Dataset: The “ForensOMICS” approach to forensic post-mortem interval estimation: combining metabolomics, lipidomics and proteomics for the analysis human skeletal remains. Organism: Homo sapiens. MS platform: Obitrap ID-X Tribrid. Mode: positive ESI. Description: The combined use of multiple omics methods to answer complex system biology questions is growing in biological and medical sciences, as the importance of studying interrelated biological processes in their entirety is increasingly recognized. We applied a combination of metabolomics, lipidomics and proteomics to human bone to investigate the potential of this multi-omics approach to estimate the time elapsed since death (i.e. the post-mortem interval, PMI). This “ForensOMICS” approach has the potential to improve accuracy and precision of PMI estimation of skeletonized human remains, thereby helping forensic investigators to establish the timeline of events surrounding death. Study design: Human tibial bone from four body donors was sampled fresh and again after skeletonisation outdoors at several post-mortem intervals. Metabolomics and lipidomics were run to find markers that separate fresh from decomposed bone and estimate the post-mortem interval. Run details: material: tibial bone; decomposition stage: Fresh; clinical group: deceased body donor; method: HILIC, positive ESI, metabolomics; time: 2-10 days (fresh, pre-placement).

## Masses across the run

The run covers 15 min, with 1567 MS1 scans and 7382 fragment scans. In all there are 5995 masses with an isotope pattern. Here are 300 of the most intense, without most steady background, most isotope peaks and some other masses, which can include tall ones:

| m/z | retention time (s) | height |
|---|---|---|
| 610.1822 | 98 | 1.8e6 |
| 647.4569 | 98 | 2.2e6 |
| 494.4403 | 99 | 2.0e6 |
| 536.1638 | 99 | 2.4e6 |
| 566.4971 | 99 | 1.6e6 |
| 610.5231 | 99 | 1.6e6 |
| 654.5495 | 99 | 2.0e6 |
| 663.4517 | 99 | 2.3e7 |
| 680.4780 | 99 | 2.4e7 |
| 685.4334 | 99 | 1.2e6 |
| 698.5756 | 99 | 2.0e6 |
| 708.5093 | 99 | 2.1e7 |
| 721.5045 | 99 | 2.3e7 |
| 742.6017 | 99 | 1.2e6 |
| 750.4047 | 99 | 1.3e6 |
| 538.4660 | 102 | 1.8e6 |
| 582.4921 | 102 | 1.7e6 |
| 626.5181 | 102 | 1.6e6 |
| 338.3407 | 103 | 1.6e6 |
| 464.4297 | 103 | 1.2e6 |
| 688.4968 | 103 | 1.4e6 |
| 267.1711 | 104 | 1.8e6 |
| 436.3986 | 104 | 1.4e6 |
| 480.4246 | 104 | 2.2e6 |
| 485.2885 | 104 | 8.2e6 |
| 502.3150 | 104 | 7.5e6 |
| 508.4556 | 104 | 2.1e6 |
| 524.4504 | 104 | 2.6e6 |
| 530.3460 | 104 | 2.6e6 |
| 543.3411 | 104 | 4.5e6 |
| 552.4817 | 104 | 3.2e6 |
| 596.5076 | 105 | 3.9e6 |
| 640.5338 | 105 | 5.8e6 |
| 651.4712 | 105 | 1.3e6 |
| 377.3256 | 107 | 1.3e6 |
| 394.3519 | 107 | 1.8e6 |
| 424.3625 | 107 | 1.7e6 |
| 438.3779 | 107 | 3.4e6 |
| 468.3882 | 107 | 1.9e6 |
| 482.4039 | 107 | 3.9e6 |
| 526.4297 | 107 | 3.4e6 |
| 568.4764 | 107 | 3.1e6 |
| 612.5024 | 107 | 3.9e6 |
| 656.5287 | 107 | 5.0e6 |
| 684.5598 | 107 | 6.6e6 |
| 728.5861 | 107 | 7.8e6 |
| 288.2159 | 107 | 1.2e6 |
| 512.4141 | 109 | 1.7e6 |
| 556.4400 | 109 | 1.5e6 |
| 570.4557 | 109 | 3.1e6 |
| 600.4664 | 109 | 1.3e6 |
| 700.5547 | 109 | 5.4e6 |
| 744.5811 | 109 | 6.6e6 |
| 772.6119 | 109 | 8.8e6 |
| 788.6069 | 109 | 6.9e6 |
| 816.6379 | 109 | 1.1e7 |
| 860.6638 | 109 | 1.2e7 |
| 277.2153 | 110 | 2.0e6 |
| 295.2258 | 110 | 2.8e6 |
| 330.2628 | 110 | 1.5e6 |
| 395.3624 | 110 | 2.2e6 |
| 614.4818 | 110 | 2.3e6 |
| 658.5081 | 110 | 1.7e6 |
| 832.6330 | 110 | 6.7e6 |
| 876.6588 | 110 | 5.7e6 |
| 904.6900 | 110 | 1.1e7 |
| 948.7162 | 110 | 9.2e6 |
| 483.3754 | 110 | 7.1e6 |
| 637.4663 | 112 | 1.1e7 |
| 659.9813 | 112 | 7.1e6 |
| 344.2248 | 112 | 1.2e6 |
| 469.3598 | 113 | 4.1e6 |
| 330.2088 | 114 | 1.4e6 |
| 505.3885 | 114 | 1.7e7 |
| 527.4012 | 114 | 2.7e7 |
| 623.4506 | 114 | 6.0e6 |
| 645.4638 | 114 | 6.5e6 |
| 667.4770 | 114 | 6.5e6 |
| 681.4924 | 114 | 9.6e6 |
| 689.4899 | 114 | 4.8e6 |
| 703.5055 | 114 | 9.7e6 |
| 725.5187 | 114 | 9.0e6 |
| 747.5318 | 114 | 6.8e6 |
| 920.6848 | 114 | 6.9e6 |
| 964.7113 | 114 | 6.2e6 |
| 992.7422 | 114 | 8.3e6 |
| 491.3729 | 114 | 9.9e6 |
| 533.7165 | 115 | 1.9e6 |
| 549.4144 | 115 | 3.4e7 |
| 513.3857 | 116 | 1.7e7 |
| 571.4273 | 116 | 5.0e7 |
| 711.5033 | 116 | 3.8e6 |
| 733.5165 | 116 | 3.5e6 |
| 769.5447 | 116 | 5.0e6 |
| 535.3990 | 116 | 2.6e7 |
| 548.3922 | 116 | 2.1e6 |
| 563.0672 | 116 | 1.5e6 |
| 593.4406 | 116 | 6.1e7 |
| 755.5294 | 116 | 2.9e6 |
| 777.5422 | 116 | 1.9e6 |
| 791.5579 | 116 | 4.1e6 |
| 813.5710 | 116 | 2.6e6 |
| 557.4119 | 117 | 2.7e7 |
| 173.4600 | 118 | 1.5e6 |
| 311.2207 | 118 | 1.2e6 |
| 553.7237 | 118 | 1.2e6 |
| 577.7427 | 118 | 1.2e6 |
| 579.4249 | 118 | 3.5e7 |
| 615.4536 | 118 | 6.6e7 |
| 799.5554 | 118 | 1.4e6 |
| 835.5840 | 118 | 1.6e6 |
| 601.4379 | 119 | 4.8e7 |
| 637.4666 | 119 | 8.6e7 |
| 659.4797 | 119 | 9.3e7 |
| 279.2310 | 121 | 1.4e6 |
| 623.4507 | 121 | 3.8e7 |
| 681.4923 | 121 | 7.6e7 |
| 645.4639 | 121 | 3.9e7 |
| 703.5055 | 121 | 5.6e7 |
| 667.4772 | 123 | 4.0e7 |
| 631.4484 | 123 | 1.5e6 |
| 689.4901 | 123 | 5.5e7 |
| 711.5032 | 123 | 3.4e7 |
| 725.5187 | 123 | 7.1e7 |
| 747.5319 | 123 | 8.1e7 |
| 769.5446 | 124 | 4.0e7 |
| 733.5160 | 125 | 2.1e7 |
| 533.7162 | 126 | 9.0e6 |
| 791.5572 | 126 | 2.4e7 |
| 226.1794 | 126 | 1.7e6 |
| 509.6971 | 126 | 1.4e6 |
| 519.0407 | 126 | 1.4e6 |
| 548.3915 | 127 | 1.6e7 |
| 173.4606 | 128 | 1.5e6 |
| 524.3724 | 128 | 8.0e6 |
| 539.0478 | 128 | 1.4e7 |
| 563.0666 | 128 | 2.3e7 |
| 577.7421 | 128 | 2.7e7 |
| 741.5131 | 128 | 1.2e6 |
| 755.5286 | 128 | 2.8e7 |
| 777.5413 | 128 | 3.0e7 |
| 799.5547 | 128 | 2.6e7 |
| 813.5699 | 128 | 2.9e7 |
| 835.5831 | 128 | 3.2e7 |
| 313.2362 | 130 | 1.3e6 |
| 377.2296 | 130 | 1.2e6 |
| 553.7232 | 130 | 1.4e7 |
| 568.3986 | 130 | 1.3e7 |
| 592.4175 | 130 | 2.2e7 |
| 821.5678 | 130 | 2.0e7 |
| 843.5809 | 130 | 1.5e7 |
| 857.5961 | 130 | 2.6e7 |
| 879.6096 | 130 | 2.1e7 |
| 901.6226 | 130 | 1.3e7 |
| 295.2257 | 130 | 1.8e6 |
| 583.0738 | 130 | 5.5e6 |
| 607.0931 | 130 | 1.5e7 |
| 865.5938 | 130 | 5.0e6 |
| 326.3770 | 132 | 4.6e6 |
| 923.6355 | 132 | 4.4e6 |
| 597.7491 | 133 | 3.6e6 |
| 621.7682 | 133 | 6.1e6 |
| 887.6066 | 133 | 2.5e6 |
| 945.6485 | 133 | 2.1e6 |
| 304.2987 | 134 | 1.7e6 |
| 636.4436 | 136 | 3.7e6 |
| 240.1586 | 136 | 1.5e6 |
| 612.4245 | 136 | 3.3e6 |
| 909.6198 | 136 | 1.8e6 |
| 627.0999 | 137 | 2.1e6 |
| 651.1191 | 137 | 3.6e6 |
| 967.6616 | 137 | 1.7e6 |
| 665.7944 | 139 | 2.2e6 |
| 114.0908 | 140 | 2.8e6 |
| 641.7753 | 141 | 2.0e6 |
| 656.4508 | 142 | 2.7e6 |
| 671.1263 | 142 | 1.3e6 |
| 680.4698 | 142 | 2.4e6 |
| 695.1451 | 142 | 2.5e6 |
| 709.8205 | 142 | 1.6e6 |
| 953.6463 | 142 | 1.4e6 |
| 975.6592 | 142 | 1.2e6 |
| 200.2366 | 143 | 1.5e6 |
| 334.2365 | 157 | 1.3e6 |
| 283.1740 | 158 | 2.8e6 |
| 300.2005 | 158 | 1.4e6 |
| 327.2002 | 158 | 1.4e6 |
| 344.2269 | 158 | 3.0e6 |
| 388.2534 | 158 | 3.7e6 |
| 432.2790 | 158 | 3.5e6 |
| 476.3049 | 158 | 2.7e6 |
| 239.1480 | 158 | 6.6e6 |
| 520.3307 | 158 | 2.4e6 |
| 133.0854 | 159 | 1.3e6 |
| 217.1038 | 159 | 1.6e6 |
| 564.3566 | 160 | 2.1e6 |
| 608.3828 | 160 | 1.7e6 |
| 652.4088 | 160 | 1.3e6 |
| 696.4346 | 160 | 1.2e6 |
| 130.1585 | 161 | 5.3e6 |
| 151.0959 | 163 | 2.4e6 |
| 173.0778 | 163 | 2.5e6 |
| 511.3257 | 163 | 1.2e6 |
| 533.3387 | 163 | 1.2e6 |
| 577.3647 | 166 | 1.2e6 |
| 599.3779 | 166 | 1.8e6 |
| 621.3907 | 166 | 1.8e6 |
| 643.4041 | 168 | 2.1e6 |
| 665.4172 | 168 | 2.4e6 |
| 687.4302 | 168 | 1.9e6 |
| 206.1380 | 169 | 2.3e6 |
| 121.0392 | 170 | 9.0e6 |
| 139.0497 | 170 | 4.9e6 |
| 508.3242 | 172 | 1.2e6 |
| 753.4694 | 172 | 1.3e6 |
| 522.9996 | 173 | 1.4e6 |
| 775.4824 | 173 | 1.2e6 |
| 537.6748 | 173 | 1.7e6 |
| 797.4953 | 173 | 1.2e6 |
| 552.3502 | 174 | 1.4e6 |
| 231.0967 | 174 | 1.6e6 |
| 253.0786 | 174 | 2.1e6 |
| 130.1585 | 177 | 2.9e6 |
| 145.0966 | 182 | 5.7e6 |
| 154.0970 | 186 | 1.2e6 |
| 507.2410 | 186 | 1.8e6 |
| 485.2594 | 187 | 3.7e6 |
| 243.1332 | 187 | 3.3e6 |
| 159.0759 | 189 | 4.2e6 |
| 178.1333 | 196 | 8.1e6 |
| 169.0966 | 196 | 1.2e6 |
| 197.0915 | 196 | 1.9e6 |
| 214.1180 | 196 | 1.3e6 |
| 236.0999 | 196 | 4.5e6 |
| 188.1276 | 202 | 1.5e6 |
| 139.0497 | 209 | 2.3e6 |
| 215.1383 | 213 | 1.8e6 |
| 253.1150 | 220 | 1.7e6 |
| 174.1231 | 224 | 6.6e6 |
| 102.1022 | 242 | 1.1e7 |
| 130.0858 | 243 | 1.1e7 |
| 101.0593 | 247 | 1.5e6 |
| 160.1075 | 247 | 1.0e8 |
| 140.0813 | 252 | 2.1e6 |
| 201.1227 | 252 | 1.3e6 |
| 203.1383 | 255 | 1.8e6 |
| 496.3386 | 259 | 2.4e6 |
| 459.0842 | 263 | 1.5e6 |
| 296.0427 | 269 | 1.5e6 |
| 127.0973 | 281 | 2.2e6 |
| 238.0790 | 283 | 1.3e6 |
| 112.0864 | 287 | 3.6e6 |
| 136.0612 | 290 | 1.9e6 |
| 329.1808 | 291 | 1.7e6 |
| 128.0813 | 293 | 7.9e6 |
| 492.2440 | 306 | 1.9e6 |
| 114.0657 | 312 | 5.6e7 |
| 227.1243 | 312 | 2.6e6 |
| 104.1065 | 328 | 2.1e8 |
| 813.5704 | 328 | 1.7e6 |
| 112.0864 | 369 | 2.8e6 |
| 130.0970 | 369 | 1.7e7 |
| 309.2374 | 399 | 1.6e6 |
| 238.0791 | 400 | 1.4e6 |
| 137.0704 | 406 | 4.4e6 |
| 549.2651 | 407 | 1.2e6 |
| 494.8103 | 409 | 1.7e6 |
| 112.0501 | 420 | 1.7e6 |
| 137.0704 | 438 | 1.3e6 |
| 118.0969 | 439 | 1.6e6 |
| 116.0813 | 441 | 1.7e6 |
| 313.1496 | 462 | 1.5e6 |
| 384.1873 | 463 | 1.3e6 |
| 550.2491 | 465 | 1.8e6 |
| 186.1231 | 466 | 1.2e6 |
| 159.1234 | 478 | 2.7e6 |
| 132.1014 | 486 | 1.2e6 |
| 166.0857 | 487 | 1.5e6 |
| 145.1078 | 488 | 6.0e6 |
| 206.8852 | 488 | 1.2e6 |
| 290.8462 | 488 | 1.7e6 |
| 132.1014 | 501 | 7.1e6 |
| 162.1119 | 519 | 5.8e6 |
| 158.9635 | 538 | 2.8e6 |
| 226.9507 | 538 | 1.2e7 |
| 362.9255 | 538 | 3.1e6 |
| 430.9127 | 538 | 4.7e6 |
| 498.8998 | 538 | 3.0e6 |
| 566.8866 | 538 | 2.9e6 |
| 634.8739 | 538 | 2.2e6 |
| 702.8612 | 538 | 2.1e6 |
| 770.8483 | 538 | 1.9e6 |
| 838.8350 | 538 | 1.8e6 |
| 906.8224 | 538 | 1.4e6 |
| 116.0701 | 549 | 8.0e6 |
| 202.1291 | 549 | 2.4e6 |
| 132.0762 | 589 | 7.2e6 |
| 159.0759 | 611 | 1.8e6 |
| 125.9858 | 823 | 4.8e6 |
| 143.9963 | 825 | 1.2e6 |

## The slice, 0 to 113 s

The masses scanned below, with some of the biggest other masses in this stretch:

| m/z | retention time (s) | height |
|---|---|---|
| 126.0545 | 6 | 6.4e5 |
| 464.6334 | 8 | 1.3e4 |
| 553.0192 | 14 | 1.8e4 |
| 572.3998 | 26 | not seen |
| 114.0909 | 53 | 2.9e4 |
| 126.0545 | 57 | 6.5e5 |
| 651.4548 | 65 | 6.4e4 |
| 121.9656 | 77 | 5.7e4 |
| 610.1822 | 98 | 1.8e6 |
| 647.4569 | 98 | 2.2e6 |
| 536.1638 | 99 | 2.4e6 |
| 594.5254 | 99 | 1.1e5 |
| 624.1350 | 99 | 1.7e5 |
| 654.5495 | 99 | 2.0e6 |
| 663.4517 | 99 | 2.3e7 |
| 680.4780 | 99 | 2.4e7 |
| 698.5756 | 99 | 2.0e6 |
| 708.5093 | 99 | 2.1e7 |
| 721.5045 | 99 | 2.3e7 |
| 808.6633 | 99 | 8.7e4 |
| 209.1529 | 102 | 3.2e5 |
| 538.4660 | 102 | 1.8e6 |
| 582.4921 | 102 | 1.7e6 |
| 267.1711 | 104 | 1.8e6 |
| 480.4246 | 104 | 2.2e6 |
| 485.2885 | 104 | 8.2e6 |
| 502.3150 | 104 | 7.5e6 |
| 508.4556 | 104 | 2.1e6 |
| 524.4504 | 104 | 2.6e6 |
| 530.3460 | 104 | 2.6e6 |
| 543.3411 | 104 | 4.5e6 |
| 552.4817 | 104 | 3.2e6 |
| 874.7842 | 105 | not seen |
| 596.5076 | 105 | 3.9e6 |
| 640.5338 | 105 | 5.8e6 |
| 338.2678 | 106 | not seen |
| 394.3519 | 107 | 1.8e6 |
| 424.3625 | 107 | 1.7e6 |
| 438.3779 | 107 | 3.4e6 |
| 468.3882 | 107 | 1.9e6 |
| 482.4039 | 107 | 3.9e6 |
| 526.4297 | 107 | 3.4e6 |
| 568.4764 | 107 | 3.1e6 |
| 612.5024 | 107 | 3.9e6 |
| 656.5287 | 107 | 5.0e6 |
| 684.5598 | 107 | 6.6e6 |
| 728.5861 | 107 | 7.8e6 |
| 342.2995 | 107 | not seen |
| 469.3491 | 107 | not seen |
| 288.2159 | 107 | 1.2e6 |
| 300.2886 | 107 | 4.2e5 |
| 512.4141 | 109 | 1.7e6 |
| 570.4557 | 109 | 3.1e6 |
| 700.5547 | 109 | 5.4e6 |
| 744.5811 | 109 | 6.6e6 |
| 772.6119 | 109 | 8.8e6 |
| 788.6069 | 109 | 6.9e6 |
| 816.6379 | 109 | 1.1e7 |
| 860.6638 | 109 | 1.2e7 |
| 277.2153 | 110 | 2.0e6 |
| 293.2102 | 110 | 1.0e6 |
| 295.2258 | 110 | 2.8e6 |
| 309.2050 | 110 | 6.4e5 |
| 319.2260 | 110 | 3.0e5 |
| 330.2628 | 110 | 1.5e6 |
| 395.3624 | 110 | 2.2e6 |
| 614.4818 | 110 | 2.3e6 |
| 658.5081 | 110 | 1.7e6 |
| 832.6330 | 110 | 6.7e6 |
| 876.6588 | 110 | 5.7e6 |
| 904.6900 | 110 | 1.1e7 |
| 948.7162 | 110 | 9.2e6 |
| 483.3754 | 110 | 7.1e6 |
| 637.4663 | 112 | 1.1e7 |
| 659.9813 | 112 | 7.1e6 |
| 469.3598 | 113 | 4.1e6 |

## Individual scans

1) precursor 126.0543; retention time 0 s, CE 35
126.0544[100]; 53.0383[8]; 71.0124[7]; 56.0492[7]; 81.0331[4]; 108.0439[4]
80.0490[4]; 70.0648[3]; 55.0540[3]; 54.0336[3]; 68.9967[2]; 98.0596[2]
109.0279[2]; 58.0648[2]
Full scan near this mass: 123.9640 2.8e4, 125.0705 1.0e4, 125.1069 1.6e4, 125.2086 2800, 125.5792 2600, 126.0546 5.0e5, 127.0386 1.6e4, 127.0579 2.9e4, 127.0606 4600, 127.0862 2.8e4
Ion formula C6H8NO2+; adduct and structure open. Confidence 1.00.
Peaks:
53.0383: C4H5+
54.0336: C3H4N+
55.0540: C4H7+
56.0492: C3H6N+
68.9967: C3HO2+
70.0648: C4H8N+
71.0124: C3H3O2+
80.0490: C5H6N+
81.0331: C5H5O+
98.0596: C5H8NO+
108.0439: C6H6NO+
109.0279: C6H5O2+
126.0544: precursor

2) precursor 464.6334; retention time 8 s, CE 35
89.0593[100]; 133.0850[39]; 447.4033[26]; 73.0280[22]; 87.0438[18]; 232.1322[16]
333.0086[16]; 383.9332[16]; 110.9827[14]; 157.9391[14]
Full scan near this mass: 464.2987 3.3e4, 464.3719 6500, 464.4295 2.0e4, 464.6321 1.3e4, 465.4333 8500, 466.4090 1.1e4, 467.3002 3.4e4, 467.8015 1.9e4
No confident match or formula. The spectrum may be mixed.

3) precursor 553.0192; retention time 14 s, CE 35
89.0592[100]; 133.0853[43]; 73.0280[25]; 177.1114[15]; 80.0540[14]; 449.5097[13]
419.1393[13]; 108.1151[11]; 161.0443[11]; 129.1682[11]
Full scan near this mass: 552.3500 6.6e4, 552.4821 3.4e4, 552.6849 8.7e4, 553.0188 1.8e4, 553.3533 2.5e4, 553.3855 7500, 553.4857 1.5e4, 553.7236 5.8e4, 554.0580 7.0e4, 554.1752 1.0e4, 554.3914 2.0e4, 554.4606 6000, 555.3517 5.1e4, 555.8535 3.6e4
Tentative formulas, best first: C21H17N2O12S2+ 0.09. The spectrum may be mixed.

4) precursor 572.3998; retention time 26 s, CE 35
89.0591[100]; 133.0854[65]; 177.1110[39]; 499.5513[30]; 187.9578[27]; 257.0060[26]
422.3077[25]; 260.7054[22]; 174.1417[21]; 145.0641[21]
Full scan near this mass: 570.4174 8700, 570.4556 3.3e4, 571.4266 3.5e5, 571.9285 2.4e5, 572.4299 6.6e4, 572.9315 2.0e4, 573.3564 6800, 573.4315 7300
Not annotated.

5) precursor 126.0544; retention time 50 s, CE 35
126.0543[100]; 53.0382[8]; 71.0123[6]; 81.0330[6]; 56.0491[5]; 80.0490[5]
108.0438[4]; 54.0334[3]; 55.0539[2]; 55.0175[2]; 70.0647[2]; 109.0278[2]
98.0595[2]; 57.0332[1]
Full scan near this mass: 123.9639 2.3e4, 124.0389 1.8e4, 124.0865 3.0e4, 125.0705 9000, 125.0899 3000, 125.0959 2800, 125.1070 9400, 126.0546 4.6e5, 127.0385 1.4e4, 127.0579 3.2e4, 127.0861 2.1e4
Ion formula C6H8NO2+; adduct and structure open. Confidence 1.00.
Peaks:
53.0382: C4H5+
54.0334: C3H4N+
55.0175: C3H3O+
55.0539: C4H7+
56.0491: C3H6N+
57.0332: C3H5O+
70.0647: C4H8N+
71.0123: C3H3O2+
80.0490: C5H6N+
81.0330: C5H5O+
98.0595: C5H8NO+
108.0438: C6H6NO+
109.0278: C6H5O2+
126.0543: precursor

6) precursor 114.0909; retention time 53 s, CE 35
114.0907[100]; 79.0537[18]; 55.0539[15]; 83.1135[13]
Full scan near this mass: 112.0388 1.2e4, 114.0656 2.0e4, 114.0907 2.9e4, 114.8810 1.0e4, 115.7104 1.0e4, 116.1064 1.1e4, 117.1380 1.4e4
Ion formula C6H12NO+; adduct and structure open. Confidence 1.00.
Peaks:
55.0539: C4H7+
79.0537: C6H7+
114.0907: precursor

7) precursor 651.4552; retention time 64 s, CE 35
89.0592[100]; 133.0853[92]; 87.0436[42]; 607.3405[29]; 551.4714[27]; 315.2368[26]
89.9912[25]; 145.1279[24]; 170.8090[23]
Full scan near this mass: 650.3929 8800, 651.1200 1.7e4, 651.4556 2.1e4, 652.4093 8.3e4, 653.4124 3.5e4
Unassigned.

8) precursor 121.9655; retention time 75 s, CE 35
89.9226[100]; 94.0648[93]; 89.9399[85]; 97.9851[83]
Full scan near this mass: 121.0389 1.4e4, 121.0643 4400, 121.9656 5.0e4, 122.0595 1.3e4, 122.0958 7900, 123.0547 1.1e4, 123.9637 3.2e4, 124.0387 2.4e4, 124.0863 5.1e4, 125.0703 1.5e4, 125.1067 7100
Likely inorganic or metal-containing ion. Confidence 0.65.

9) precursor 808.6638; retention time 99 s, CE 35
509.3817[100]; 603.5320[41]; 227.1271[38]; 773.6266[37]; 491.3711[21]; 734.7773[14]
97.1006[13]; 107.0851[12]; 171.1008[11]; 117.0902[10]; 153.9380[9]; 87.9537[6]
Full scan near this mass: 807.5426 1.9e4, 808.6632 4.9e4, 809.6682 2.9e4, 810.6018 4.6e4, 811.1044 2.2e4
Ion formula probably C48H90NO8+.
Peaks:
97.1006: C7H13+
107.0851: C8H11+
117.0902: C6H13O2+
171.1008: C9H15O3+
227.1271: C12H19O4+
491.3711: C30H51O5+
509.3817: C30H53O6+
603.5320: C39H71O4+
773.6266: C48H85O7+

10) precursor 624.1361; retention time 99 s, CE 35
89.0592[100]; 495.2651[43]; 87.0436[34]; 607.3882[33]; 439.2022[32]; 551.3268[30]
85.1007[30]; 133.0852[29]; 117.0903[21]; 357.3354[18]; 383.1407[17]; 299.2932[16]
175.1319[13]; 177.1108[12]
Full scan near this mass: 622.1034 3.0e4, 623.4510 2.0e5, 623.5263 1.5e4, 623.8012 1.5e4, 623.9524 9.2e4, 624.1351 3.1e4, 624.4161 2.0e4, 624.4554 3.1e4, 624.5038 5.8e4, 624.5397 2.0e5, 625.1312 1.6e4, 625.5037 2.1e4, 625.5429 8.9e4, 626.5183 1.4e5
Unassigned. The spectrum may be mixed.

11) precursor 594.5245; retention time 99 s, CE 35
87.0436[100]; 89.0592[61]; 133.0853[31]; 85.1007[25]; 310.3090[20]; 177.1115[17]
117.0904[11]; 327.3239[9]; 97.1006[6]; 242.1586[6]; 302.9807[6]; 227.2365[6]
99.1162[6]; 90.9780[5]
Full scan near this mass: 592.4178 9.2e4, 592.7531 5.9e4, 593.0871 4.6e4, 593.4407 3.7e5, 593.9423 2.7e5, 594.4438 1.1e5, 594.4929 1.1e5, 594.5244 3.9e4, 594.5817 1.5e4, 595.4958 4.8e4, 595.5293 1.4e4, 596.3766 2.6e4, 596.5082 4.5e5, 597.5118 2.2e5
Unknown. The spectrum may be mixed.

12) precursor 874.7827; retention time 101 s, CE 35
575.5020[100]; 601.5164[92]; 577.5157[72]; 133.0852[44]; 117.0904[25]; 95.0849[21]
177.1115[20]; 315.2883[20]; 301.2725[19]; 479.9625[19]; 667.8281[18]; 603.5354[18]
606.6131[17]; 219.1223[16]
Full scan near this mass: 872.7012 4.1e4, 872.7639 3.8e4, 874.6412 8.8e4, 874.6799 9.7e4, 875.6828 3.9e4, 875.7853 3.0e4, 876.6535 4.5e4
[M+NH4]+ of TG 52:3, C55H100O6 (rule-based lipid annotation).
Peaks:
95.0849: C7H11+
117.0904: C6H13O2+
219.1223: C10H19O5+
301.2725: C18H37O3+
315.2883: C19H39O3+
575.5020: C37H67O4+
577.5157: C37H69O4+
601.5164: C39H69O4+

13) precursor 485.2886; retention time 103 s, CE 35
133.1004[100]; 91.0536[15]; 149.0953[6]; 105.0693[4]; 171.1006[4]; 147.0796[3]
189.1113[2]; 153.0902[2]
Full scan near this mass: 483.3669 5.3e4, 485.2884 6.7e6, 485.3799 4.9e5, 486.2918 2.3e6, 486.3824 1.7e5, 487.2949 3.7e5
[M+H]+ of C29H40O6; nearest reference CCCc1ccc(C2OC(C(O)CO)C3OC(c4ccc(CCC)cc4)OC(CCC)C3O2)cc1, or a close isomer.
Peaks:
91.0536: C7H7+
105.0693: C8H9+
133.1004: C10H13+
147.0796: C10H11O+
149.0953: C10H13O+
153.0902: C9H13O2+

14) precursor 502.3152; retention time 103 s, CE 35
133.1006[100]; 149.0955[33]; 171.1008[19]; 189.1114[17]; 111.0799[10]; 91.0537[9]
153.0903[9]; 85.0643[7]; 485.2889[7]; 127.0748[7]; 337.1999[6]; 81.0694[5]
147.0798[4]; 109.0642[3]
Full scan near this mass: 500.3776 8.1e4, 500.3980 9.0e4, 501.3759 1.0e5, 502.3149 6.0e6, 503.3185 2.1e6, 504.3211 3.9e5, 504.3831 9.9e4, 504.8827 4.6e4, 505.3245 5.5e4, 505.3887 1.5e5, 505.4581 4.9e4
Comes out with scan 13, and the two masses fit one molecule, C29H40O6, as [M+H]+ there and [M+NH4]+ here. C29H40O6, [M+NH4]+: CCCc1ccc(C2OC(C(O)CO)C3OC(c4ccc(CCC)cc4)OC(CCC)C3O2)cc1 or an isomer (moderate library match).
Peaks:
85.0643: C5H9O+
91.0537: C7H7+
109.0642: C7H9O+
133.1006: C10H13+
147.0798: C10H11O+
149.0955: C10H13O+
153.0903: C9H13O2+
171.1008: C9H15O3+
189.1114: C9H17O4+

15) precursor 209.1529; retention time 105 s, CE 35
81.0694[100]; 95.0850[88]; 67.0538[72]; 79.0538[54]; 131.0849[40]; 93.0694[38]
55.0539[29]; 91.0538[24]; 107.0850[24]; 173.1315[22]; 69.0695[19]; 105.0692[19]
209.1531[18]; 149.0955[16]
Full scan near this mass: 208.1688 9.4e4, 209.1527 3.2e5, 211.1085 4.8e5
Ion formula C13H21O2+; adduct and structure open. Confidence 1.00.
Peaks:
55.0539: C4H7+
67.0538: C5H7+
69.0695: C5H9+
79.0538: C6H7+
81.0694: C6H9+
91.0538: C7H7+
93.0694: C7H9+
95.0850: C7H11+
105.0692: C8H9+
107.0850: C8H11+
131.0849: C10H11+
149.0955: C10H13O+
173.1315: C13H17+
209.1531: precursor

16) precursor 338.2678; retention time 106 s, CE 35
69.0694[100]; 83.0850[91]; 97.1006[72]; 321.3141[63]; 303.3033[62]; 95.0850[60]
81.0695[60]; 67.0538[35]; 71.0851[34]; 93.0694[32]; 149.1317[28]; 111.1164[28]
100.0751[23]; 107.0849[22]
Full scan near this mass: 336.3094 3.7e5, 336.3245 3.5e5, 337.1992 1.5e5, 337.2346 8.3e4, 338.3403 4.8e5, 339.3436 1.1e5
Ion formula C20H36NO3+; adduct and structure open. Confidence 0.99.
Peaks:
67.0538: C5H7+
69.0694: C5H9+
71.0851: C5H11+
81.0695: C6H9+
83.0850: C6H11+
93.0694: C7H9+
95.0850: C7H11+
97.1006: C7H13+
100.0751: C5H10NO+
107.0849: C8H11+
111.1164: C8H15+
149.1317: C11H17+

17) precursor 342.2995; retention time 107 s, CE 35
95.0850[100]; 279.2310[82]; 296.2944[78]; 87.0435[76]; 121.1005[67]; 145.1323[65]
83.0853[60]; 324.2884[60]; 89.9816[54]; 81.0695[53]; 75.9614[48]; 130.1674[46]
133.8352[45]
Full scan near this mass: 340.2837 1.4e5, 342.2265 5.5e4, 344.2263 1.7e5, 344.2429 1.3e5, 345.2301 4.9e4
Ion formula C20H40NO3+; adduct and structure open. Confidence 0.99.
Peaks:
81.0695: C6H9+
83.0853: C6H11+
87.0435: C4H7O2+
95.0850: C7H11+
121.1005: C9H13+
279.2310: C18H31O2+
324.2884: C20H38NO2+

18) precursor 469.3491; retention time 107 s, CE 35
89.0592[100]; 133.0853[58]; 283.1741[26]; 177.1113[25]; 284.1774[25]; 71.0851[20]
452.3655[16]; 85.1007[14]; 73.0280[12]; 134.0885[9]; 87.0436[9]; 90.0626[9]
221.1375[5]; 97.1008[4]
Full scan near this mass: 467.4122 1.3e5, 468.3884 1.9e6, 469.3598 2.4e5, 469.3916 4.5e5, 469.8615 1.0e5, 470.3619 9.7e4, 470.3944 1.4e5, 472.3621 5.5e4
Ion formula probably C25H50NaO6+. Confidence 0.53.
Peaks:
71.0851: C5H11+
73.0280: C3H5O2+
85.1007: C6H13+
87.0436: C4H7O2+
97.1008: C7H13+

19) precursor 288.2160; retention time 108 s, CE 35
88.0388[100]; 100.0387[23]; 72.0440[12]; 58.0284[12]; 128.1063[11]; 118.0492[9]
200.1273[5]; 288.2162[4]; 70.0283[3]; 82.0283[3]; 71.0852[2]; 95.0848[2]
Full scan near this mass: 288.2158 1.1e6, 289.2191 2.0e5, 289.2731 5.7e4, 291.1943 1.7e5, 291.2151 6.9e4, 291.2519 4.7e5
Ion formula C15H30NO4+; adduct and structure open. Confidence 0.99.
Peaks:
58.0284: C2H4NO+
72.0440: C3H6NO+
88.0388: C3H6NO2+
100.0387: C4H6NO2+
118.0492: C4H8NO3+
128.1063: C7H14NO+
200.1273: C10H18NO3+
288.2162: precursor

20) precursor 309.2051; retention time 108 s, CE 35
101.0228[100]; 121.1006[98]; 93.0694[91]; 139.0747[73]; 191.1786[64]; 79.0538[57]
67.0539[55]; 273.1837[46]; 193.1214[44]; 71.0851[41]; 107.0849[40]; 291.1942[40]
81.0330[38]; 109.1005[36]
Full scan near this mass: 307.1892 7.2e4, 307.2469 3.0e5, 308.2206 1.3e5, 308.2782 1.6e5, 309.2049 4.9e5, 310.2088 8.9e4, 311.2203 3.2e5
Ion formula C18H29O4+; adduct and structure open. Confidence 1.00.
Peaks:
67.0539: C5H7+
71.0851: C5H11+
79.0538: C6H7+
81.0330: C5H5O+
93.0694: C7H9+
101.0228: C4H5O3+
107.0849: C8H11+
109.1005: C8H13+
121.1006: C9H13+
139.0747: C8H11O2+
191.1786: C14H23+
193.1214: C12H17O2+
273.1837: C18H25O2+
291.1942: C18H27O3+

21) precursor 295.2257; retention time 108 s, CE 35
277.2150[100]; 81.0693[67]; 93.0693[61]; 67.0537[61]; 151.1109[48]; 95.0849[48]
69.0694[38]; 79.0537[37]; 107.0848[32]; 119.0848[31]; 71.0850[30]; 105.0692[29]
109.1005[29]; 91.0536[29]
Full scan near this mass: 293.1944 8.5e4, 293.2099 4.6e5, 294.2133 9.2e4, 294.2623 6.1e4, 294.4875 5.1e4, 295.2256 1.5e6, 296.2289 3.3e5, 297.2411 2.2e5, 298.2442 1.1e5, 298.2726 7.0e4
Ion formula C18H31O3+; adduct and structure open. Confidence 1.00.
Peaks:
67.0537: C5H7+
69.0694: C5H9+
71.0850: C5H11+
79.0537: C6H7+
81.0693: C6H9+
91.0536: C7H7+
93.0693: C7H9+
95.0849: C7H11+
105.0692: C8H9+
107.0848: C8H11+
109.1005: C8H13+
119.0848: C9H11+
151.1109: C10H15O+
277.2150: C18H29O2+

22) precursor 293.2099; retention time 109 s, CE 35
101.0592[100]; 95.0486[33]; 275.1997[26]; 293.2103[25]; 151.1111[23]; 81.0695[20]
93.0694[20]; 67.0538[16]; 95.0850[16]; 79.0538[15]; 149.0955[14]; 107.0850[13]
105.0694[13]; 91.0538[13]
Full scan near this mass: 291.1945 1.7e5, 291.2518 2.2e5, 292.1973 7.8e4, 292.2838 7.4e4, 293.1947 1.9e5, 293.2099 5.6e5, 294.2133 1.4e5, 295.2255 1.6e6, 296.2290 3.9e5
Ion formula C18H29O3+; adduct and structure open. Confidence 1.00.
Peaks:
67.0538: C5H7+
79.0538: C6H7+
81.0695: C6H9+
91.0538: C7H7+
93.0694: C7H9+
95.0486: C6H7O+
95.0850: C7H11+
101.0592: C5H9O2+
105.0694: C8H9+
107.0850: C8H11+
149.0955: C10H13O+
151.1111: C10H15O+
275.1997: C18H27O2+
293.2103: precursor

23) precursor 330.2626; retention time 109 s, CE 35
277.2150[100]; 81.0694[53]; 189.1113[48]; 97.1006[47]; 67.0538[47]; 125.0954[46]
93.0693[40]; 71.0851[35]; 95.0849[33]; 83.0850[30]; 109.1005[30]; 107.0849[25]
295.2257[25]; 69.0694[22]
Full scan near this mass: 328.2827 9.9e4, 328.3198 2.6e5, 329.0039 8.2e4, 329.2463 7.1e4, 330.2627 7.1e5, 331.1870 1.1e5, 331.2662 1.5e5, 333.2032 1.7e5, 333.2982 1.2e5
Ion formula C18H36NO4+; adduct and structure open. Confidence 1.00.
Peaks:
67.0538: C5H7+
69.0694: C5H9+
71.0851: C5H11+
81.0694: C6H9+
83.0850: C6H11+
93.0693: C7H9+
95.0849: C7H11+
97.1006: C7H13+
107.0849: C8H11+
109.1005: C8H13+
125.0954: C8H13O+
189.1113: C9H17O4+
277.2150: C18H29O2+
295.2257: C18H31O3+

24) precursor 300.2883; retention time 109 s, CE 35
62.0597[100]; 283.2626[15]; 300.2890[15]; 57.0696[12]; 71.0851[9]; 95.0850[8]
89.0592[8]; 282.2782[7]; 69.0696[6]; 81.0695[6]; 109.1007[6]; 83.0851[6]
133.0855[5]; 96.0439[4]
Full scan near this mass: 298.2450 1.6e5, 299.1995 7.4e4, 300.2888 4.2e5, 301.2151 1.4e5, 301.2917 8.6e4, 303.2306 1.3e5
Putatively Palmitoylethanolamide (C18H37NO2, [M+H]+): CCCCCCCCCCCCCCCC(=O)NCCO Shorthand NAE 16:0. The spectrum does not place double bonds or branches.
Peaks:
57.0696: C4H9+
62.0597: C2H8NO+
69.0696: C5H9+
71.0851: C5H11+
81.0695: C6H9+
83.0851: C6H11+
95.0850: C7H11+
109.1007: C8H13+
282.2782: C18H36NO+
283.2626: C18H35O2+
300.2890: precursor

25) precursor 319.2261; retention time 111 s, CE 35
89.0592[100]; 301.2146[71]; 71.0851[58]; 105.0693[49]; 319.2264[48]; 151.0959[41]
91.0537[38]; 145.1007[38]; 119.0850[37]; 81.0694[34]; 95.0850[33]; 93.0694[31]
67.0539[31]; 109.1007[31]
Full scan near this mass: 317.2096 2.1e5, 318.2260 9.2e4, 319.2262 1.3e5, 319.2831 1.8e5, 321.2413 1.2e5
Ion formula C20H31O3+; adduct and structure open. Confidence 1.00.
Peaks:
67.0539: C5H7+
71.0851: C5H11+
81.0694: C6H9+
91.0537: C7H7+
93.0694: C7H9+
95.0850: C7H11+
105.0693: C8H9+
109.1007: C8H13+
119.0850: C9H11+
145.1007: C11H13+
301.2146: C20H29O2+
319.2264: precursor
Candidates, with the chance of each:
Prostaglandin A1, CCCCCC(O)C=CC1C=CC(=O)C1CCCCCCC(=O)O as [M+H-H2O]+, p=0.12
CCCCCC(=O)C=CC#CCCC1CC1CCCCC(=O)O as [M+H]+, p=0.05
not listed, p=0.83

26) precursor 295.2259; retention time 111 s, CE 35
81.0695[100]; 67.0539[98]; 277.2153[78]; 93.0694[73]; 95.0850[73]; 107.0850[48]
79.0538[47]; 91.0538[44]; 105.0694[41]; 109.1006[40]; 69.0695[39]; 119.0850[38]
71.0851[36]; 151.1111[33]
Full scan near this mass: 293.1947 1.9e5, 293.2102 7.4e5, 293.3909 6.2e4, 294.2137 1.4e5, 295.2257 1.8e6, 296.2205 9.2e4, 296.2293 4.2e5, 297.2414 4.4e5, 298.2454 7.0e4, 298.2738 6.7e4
Elutes with scan 23, and together they fit one molecule, C18H32O4, as [M+NH4]+ there and [M+H-H2O]+ here. So this ion is probably C18H31O3+.
Peaks:
67.0539: C5H7+
69.0695: C5H9+
71.0851: C5H11+
79.0538: C6H7+
81.0695: C6H9+
91.0538: C7H7+
93.0694: C7H9+
95.0850: C7H11+
105.0694: C8H9+
107.0850: C8H11+
109.1006: C8H13+
119.0850: C9H11+
151.1111: C10H15O+
277.2153: C18H29O2+

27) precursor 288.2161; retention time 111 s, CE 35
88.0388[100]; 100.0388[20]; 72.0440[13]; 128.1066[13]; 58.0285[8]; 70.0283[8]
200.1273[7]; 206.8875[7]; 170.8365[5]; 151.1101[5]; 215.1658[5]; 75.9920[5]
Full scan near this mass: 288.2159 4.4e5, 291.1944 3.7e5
Ion formula C15H30NO4+; adduct and structure open. Confidence 0.99.
Peaks:
58.0285: C2H4NO+
70.0283: C3H4NO+
72.0440: C3H6NO+
88.0388: C3H6NO2+
100.0388: C4H6NO2+
128.1066: C7H14NO+
151.1101: C10H15O+
200.1273: C10H18NO3+

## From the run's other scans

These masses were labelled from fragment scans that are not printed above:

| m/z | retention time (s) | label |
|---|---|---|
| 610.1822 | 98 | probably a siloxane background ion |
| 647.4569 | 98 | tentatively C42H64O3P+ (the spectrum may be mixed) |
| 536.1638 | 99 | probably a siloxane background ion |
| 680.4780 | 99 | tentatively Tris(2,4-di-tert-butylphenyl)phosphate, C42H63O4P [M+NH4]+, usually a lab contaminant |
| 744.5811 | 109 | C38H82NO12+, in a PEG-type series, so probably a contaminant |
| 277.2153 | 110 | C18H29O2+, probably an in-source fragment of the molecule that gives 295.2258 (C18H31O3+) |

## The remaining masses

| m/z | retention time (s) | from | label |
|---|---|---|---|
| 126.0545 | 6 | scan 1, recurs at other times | C6H8NO2+ (perhaps background, or a peak's tail) |
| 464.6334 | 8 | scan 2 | unknown |
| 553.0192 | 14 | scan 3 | unknown |
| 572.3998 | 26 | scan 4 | unknown |
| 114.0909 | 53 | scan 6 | C6H12NO+ |
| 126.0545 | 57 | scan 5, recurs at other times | C6H8NO2+ (perhaps background, or a peak's tail) |
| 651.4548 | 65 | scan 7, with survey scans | probably an isotope peak of 651.1190 |
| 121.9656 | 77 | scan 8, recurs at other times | probably an inorganic or metal-containing ion (perhaps background, or a peak's tail) |
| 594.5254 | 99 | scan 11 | unknown |
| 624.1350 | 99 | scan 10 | unknown |
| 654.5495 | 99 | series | likely a PEG-type polymer or detergent, in a series with steps of C2H4O |
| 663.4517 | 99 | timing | probably [M+H]+ of the molecule that gives 680.4780 (tentatively Tris(2,4-di-tert-butylphenyl)phosphate), usually a lab contaminant |
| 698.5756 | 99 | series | likely a PEG-type polymer or detergent, in a series with steps of C2H4O |
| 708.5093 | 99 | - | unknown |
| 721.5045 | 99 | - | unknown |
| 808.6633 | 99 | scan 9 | tentatively C48H90NO8+ |
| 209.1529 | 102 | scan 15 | C13H21O2+ |
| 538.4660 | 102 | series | likely a PEG-type polymer or detergent, in a series with steps of C2H4O |
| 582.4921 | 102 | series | likely a PEG-type polymer or detergent, in a series with steps of C2H4O |
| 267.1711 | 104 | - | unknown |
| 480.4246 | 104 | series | likely a PEG-type polymer or detergent, in a series with steps of C2H4O |
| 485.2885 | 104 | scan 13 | tentatively CCCc1ccc(C2OC(C(O)CO)C3OC(c4ccc(CCC)cc4)OC(CCC)C3O2)cc1 or an isomer, C29H40O6 [M+H]+ |
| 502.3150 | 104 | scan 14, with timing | probably [M+NH4]+ of the molecule that gives 485.2885 (C29H40O6) |
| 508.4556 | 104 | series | likely a PEG-type polymer or detergent, in a series with steps of C2H4O |
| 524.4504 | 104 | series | likely a PEG-type polymer or detergent, in a series with steps of C2H4O |
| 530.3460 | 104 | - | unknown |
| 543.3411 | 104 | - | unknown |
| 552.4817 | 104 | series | likely a PEG-type polymer or detergent, in a series with steps of C2H4O |
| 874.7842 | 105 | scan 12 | TG 52:3, C55H100O6 [M+NH4]+ (not in the survey scan, so doubtful) |
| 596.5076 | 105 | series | likely a PEG-type polymer or detergent, in a series with steps of C2H4O |
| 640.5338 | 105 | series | likely a PEG-type polymer or detergent, in a series with steps of C2H4O |
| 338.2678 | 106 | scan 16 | C20H36NO3+ (not in the survey scan, so doubtful) |
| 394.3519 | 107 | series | likely a PEG-type polymer or detergent, in a series with steps of C2H4O |
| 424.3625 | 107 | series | likely a PEG-type polymer or detergent, in a series with steps of C2H4O |
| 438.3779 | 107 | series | likely a PEG-type polymer or detergent, in a series with steps of C2H4O |
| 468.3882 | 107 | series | likely a PEG-type polymer or detergent, in a series with steps of C2H4O |
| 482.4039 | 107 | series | likely a PEG-type polymer or detergent, in a series with steps of C2H4O |
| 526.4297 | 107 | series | likely a PEG-type polymer or detergent, in a series with steps of C2H4O |
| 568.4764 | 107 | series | likely a PEG-type polymer or detergent, in a series with steps of C2H4O |
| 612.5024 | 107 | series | likely a PEG-type polymer or detergent, in a series with steps of C2H4O |
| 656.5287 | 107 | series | likely a PEG-type polymer or detergent, in a series with steps of C2H4O |
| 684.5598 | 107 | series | likely a PEG-type polymer or detergent, in a series with steps of C2H4O |
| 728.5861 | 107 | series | likely a PEG-type polymer or detergent, in a series with steps of C2H4O |
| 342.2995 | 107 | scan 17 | C20H40NO3+ (not in the survey scan, so doubtful) |
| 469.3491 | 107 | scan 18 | tentatively C25H50NaO6+ (not in the survey scan, so doubtful) |
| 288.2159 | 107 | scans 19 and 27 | C15H30NO4+ |
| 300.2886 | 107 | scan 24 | putatively Palmitoylethanolamide or an isomer, C18H37NO2 [M+H]+ |
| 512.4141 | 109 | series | likely a PEG-type polymer or detergent, in a series with steps of C2H4O |
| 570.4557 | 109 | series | likely a PEG-type polymer or detergent, in a series with steps of C2H4O |
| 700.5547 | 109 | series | likely a PEG-type polymer or detergent, in a series with steps of C2H4O |
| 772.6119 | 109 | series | likely a PEG-type polymer or detergent, in a series with steps of C2H4O |
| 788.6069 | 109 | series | likely a PEG-type polymer or detergent, in a series with steps of C2H4O |
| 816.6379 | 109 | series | likely a PEG-type polymer or detergent, in a series with steps of C2H4O |
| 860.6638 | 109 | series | likely a PEG-type polymer or detergent, in a series with steps of C2H4O |
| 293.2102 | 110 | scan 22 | C18H29O3+ |
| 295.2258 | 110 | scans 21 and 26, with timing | probably [M+H-H2O]+ of the molecule that gives 330.2628 (C18H32O4) |
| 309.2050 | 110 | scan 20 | C18H29O4+ |
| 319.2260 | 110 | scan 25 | C20H31O3+ |
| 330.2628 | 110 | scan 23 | C18H36NO4+, which with 295.2258 fits [M+NH4]+ of C18H32O4 |
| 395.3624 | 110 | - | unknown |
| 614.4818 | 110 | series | likely a PEG-type polymer or detergent, in a series with steps of C2H4O |
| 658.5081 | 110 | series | likely a PEG-type polymer or detergent, in a series with steps of C2H4O |
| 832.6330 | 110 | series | likely a PEG-type polymer or detergent, in a series with steps of C2H4O |
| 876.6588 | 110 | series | likely a PEG-type polymer or detergent, in a series with steps of C2H4O |
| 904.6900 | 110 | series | likely a PEG-type polymer or detergent, in a series with steps of C2H4O |
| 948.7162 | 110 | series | likely a PEG-type polymer or detergent, in a series with steps of C2H4O |
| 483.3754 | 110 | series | likely a PEG-type polymer or detergent, in a series with steps of C2H4O |
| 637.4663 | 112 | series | likely a PEG-type polymer or detergent, in a series with steps of C2H4O |
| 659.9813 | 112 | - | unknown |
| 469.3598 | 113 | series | likely a PEG-type polymer or detergent, in a series with steps of C2H4O |

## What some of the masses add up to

- At 99 s, 2 masses probably come from one molecule, tentatively Tris(2,4-di-tert-butylphenyl)phosphate (C42H63O4P), usually a lab contaminant: 680.4780 [M+NH4]+ and 663.4517 [M+H]+.
- At 104 s, 2 masses probably come from one molecule, tentatively CCCc1ccc(C2OC(C(O)CO)C3OC(c4ccc(CCC)cc4)OC(CCC)C3O2)cc1 or an isomer (C29H40O6): 485.2885 [M+H]+ and 502.3150 [M+NH4]+.
- At 110 s, 2 masses probably come from one molecule, C18H32O4: 330.2628 [M+NH4]+ and 295.2258 [M+H-H2O]+.